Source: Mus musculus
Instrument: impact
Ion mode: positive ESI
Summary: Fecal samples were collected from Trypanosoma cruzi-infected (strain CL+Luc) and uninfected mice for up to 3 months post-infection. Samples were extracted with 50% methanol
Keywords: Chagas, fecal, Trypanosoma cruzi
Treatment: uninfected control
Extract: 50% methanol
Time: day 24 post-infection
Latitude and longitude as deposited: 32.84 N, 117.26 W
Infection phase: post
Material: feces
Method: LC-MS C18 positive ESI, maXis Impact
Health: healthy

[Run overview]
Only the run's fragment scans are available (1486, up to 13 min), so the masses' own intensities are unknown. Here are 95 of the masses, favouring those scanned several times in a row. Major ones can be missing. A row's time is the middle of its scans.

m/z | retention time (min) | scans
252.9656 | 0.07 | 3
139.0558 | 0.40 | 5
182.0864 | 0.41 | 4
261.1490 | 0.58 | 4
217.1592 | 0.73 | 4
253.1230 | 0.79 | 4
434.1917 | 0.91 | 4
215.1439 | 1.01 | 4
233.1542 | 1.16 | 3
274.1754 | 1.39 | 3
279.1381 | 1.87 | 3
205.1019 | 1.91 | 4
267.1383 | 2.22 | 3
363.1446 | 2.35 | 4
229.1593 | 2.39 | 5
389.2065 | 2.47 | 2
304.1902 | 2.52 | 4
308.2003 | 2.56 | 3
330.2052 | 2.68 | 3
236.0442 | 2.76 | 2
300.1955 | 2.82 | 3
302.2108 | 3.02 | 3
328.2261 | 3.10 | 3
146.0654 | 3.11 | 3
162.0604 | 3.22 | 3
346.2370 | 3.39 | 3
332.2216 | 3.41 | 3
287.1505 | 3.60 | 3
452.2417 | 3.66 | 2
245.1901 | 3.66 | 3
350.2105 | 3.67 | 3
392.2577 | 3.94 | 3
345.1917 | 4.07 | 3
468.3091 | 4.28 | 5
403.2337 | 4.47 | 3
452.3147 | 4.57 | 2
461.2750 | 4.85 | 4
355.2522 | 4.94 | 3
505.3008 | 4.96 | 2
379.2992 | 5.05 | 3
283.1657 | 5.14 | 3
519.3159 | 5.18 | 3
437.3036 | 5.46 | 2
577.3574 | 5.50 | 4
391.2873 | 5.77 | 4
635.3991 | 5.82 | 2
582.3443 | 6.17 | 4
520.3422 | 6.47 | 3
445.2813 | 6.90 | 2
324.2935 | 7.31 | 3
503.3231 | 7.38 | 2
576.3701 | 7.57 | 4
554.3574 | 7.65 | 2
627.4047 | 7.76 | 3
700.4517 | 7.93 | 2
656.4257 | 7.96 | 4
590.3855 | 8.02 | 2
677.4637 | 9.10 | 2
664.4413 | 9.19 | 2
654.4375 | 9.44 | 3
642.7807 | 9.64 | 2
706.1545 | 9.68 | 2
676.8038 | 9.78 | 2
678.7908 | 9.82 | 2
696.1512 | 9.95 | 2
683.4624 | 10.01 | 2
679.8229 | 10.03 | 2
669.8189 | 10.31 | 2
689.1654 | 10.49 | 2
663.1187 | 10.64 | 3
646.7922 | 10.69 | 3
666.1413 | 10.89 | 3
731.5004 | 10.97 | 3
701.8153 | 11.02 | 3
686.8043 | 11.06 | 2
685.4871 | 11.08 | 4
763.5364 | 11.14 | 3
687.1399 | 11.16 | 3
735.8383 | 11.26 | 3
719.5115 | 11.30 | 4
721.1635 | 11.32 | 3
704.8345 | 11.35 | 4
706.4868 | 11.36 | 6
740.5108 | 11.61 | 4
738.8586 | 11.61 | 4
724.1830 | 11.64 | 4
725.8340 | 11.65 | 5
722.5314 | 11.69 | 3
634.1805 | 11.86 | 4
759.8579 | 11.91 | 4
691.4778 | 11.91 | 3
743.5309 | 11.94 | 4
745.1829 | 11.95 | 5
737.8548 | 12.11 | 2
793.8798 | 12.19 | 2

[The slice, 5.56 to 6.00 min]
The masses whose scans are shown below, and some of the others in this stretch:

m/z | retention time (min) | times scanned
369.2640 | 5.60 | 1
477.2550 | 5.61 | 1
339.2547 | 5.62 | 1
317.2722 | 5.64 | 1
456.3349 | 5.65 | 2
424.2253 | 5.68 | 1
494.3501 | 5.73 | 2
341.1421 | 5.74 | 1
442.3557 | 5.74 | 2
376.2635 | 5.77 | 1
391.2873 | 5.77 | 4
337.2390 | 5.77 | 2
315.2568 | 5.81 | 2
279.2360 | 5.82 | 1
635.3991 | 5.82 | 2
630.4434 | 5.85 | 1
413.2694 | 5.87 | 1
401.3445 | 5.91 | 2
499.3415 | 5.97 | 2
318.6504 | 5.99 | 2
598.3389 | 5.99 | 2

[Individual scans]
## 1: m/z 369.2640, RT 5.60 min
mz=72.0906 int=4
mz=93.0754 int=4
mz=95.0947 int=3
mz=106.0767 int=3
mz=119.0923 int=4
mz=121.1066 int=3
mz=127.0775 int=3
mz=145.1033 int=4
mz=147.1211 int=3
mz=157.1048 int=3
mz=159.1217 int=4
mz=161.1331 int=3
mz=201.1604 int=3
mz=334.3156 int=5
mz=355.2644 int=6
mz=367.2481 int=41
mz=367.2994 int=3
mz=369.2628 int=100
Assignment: Ion formula probably C21H37O5+. This scan alone may not settle the call.

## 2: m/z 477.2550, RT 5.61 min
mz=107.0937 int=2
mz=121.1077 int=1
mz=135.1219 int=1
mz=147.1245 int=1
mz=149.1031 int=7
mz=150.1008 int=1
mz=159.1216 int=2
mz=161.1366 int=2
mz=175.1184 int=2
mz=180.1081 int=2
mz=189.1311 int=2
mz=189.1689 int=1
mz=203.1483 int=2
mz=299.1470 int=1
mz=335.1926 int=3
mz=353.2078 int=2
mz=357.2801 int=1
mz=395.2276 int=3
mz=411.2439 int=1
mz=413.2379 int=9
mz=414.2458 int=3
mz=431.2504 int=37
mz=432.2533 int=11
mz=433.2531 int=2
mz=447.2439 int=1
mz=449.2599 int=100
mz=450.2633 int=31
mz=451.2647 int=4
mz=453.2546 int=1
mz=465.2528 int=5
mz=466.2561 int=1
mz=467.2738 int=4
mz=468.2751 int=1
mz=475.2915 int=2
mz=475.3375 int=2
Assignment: Losses from the precursor: CO to 449.2599, CH2O2 to 431.2504.

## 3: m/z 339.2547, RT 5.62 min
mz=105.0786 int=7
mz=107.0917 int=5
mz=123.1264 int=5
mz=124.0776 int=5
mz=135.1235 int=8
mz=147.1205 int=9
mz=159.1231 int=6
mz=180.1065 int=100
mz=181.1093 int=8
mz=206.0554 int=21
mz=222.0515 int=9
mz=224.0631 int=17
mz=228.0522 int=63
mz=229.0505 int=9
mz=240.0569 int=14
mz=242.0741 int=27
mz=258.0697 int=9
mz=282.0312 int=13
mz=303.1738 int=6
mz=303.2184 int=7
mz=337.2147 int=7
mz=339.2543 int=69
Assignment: Ion formula C18H36NaO4+; adduct and structure open. Another ion of the same compound would help confirm this. Much of the strong signal is not assigned to this ion.

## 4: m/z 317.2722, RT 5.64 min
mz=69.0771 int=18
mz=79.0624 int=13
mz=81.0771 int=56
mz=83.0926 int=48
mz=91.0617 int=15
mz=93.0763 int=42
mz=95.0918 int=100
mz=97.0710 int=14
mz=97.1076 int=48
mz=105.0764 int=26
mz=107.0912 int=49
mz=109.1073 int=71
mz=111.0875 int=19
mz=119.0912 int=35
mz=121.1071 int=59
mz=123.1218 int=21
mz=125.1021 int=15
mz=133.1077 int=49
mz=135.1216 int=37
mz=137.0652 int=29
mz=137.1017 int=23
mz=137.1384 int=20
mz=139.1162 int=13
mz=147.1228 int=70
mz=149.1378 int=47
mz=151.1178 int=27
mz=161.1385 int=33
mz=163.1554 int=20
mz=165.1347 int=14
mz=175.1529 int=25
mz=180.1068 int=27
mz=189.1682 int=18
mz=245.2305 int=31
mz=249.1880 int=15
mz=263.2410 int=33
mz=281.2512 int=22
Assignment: Likely formula C18H36O4 ([M+H]+, ion C18H37O4+). Much of the strong signal is not assigned to this ion.

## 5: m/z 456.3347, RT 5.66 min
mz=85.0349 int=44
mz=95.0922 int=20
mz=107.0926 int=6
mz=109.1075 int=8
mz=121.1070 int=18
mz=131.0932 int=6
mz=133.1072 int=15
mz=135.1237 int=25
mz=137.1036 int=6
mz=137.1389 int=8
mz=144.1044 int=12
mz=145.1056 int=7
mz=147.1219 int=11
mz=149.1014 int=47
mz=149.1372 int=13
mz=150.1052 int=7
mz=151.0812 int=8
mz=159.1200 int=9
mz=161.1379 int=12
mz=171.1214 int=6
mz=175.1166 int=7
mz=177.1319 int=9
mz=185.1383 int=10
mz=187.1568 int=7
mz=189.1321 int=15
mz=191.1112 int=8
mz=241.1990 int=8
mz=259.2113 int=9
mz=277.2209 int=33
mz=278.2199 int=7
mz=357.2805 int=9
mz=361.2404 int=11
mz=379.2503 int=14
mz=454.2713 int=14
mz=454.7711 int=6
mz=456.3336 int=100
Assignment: Ion formula probably C25H46NO6+. Much of the strong signal is not assigned to this ion.

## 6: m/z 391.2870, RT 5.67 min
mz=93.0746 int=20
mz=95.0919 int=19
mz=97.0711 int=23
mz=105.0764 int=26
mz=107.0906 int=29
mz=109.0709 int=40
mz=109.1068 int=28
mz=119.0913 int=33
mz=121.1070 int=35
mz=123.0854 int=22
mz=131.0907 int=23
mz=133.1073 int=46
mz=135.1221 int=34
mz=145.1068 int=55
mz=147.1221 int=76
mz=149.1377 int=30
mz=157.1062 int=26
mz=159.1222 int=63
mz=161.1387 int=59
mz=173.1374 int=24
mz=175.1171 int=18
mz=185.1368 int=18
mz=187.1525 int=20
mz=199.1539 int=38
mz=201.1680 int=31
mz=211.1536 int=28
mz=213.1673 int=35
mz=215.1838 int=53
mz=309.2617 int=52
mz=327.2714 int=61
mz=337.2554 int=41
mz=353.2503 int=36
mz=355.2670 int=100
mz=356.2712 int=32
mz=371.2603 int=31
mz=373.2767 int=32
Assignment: Likely formula C24H38O4 ([M+H]+, ion C24H39O4+). Much of the strong signal is not assigned to this ion.

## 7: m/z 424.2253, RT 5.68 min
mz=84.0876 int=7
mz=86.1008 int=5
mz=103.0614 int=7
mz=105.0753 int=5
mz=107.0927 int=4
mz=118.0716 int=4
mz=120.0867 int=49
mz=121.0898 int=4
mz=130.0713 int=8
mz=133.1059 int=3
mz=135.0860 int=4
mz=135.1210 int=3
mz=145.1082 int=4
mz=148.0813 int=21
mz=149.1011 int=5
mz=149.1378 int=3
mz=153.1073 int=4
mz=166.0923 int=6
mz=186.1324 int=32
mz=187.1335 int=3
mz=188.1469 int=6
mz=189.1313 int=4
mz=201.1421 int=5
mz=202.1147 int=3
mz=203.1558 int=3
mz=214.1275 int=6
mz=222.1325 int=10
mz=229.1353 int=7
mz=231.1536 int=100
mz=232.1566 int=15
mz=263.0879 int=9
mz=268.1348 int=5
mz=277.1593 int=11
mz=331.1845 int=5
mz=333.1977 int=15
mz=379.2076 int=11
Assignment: Ion formula C24H30N3O4+; adduct and structure open. This scan alone may not settle the call. Much of the strong signal is not assigned to this ion.

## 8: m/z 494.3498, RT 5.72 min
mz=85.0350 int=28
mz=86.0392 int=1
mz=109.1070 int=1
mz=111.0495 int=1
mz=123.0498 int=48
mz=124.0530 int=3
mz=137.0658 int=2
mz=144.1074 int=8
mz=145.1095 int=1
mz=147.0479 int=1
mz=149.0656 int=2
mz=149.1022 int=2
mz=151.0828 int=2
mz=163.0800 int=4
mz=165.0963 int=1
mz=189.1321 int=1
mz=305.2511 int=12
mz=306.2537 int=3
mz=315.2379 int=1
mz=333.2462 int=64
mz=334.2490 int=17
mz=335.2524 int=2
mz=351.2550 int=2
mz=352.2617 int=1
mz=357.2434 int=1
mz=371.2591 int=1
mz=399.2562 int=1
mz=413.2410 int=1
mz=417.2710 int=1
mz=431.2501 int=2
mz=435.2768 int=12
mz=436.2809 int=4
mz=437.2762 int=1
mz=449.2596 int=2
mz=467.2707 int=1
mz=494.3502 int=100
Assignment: Ion formula probably C28H48NO6+. This scan alone may not settle the call.

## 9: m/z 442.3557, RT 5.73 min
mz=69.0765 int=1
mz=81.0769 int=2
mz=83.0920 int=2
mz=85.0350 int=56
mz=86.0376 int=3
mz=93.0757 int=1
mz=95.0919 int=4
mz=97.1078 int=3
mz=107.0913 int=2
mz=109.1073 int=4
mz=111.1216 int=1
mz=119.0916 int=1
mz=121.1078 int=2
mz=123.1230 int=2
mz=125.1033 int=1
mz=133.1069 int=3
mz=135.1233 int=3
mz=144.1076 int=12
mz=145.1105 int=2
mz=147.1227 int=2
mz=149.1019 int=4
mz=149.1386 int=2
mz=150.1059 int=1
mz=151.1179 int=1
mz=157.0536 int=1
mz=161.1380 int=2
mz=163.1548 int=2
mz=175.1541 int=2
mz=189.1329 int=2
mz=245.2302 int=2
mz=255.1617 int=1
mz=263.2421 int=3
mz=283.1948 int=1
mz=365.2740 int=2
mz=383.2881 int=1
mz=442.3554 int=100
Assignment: Ion formula probably C25H48NO5+. This scan alone may not settle the call.

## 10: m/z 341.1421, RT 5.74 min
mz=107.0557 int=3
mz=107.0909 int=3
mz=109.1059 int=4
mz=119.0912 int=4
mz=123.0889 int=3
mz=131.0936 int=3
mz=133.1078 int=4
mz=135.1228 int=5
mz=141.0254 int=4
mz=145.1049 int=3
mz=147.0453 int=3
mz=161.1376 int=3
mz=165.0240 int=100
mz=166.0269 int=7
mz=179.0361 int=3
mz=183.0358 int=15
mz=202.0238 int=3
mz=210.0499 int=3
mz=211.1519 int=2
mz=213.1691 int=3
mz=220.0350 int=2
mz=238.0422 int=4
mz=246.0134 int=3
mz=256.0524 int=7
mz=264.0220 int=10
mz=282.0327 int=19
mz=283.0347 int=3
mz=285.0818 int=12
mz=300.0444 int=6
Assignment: Ion formula C20H21O5+; adduct and structure open. Much of the strong signal is not assigned to this ion.

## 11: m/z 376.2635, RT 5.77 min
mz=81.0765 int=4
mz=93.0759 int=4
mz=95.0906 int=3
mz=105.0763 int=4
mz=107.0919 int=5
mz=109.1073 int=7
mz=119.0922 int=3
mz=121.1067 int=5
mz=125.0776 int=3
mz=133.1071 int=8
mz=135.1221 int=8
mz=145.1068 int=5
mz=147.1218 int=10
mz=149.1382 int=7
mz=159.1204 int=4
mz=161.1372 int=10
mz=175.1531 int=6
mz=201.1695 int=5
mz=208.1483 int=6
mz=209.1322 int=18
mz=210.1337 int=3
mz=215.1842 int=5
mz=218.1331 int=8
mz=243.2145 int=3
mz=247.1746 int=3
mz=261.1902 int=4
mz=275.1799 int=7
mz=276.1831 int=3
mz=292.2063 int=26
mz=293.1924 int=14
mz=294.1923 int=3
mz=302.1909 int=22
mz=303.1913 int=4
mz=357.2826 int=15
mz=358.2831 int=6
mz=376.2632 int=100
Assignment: Ion formula probably C21H34N3O3+. This scan alone may not settle the call.

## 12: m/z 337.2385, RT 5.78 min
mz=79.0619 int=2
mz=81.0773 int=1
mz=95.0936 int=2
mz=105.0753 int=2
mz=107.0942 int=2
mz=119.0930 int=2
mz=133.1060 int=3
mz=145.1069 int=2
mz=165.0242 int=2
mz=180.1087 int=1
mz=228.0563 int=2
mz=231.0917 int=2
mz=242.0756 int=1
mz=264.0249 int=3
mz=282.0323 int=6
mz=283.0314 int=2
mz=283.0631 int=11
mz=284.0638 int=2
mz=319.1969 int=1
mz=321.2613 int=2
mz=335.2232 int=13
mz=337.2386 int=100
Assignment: Ion formula probably C20H33O4+. This scan alone may not settle the call.

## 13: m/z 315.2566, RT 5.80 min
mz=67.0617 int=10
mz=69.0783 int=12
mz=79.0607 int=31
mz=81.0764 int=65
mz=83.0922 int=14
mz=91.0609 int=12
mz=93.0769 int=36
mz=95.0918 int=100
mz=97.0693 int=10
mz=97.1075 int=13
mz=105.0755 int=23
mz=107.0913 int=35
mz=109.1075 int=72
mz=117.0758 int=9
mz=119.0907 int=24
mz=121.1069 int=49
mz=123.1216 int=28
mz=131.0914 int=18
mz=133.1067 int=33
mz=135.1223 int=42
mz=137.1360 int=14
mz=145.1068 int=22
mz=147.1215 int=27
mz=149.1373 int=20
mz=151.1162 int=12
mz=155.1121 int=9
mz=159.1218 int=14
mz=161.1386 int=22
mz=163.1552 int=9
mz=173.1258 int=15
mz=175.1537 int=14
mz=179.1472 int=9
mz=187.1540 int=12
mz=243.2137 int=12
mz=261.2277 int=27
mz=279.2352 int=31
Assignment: Likely formula C18H34O4 ([M+H]+, ion C18H35O4+). Much of the strong signal is not assigned to this ion.

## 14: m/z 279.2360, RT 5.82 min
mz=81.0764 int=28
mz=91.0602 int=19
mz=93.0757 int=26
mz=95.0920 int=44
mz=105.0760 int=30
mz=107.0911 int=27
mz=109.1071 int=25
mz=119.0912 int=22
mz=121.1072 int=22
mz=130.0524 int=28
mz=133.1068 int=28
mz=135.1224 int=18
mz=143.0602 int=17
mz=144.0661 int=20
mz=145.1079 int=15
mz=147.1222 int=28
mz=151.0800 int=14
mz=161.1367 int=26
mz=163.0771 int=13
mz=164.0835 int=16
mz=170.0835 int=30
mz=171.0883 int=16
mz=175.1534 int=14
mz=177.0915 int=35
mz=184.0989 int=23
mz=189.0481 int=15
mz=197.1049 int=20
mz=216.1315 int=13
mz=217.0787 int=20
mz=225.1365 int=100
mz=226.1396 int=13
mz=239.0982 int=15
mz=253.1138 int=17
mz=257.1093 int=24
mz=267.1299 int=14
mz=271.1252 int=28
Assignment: Elutes with scan 13, and the two masses fit one molecule, C18H34O4, as [M+H]+ there and [M+H-2H2O]+ here. Going by this scan only: Unknown.

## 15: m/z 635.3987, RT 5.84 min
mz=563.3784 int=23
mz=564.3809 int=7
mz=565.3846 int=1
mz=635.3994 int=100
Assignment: Likely formula C30H60O12 ([M+Na]+, ion C30H60NaO12+). Another ion of the same compound would help confirm this. (p = 0.89)

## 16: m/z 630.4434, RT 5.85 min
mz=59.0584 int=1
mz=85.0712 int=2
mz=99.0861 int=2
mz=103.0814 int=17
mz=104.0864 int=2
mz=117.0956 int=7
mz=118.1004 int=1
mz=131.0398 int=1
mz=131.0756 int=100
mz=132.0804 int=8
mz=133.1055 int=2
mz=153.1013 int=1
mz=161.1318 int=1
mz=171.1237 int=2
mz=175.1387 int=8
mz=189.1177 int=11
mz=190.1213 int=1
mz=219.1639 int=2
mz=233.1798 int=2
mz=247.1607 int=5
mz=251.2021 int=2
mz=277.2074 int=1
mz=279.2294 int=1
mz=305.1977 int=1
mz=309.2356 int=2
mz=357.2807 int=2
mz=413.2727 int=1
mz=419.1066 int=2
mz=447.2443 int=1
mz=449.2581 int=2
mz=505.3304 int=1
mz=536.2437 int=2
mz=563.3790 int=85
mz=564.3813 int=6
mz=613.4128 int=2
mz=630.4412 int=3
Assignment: Appears at about the same time as scan 15, and the two masses fit one molecule, C30H60O12, as [M+Na]+ there and [M+NH4]+ here. The ion is then C30H64NO12+.

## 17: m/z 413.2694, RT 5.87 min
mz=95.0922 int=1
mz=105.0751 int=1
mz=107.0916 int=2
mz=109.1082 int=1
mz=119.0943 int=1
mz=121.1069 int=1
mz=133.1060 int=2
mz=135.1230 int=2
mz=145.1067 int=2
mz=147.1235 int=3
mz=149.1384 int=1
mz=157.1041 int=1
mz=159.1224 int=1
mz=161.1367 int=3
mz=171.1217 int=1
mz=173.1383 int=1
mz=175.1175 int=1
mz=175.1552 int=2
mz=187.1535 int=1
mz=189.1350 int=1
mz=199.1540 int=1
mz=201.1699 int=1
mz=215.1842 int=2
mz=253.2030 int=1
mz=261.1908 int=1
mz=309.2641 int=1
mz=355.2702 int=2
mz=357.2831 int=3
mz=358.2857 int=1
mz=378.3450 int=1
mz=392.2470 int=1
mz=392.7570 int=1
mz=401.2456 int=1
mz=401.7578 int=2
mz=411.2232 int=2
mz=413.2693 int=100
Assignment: Likely formula C24H38O4 ([M+Na]+, ion C24H38NaO4+).

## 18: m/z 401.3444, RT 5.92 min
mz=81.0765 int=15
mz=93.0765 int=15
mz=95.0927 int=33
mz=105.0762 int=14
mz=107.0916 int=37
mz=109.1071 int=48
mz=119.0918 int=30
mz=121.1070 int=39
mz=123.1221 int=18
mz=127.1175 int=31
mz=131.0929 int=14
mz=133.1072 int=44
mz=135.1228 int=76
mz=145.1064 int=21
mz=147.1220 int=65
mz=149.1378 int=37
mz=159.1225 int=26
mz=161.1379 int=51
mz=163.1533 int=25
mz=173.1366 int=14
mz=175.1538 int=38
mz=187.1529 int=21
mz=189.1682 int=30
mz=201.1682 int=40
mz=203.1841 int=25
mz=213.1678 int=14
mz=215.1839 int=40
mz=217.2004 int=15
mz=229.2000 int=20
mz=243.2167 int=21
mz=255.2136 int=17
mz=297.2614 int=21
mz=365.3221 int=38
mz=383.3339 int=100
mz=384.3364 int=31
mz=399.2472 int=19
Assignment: Ion formula C27H45O2+; adduct and structure open. Much of the strong signal is not assigned to this ion.

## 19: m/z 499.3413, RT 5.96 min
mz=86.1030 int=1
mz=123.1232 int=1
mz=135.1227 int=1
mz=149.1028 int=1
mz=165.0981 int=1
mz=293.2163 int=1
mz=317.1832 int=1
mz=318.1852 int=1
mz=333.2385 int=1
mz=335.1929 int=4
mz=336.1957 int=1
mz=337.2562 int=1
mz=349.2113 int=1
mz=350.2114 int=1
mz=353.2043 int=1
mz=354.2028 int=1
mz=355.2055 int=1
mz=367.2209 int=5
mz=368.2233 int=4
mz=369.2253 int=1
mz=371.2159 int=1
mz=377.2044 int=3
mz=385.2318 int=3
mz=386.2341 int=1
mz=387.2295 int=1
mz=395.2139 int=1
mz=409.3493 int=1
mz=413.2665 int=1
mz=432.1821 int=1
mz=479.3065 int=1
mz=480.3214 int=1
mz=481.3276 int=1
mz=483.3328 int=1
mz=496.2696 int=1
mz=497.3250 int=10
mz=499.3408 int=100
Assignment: Ion formula probably C29H48NaO5+. This scan alone may not settle the call.

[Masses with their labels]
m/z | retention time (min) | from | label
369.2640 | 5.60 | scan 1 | tentatively C21H37O5+
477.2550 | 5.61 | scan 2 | unknown
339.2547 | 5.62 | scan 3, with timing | probably [M+Na]+ of the molecule that gives 317.2722 (C18H36O4)
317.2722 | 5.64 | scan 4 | probably C18H36O4 [M+H]+ (the spectrum may be mixed)
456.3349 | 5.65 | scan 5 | tentatively C25H46NO6+ (the spectrum may be mixed)
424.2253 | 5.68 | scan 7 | probably C24H30N3O4+ (the spectrum may be mixed)
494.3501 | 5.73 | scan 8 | tentatively C28H48NO6+
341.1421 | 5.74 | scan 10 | probably C20H21O5+ (the spectrum may be mixed)
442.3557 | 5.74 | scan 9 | tentatively C25H48NO5+
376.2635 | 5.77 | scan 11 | tentatively C21H34N3O3+
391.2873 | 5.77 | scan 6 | probably C24H38O4 [M+H]+ (the spectrum may be mixed)
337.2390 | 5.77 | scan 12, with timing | tentatively C20H33O4+, though it may just be [M+Na]+ of the molecule that gives 315.2568 (C18H34O4)
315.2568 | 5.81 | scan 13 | probably C18H34O4 [M+H]+ (the spectrum may be mixed)
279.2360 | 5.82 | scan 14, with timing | probably [M+H-2H2O]+ of the molecule that gives 315.2568 (C18H34O4)
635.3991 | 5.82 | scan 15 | probably C30H60O12 [M+Na]+
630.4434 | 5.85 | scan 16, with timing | probably [M+NH4]+ of the molecule that gives 635.3991 (C30H60O12)
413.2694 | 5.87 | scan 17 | probably C24H38O4 [M+Na]+
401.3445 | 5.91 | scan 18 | probably C27H45O2+ (the spectrum may be mixed)
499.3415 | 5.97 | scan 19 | tentatively C29H48NaO5+
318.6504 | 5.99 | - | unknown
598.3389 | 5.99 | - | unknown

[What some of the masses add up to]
- At 5.64 min, 2 masses probably come from one molecule, C18H36O4: 317.2722 [M+H]+ and 339.2547 [M+Na]+.
- At 5.81 min, 2 masses probably come from one molecule, C18H34O4: 315.2568 [M+H]+ and 279.2360 [M+H-2H2O]+.
- At 5.82 min, 2 masses probably come from one molecule, C30H60O12: 635.3991 [M+Na]+ and 630.4434 [M+NH4]+.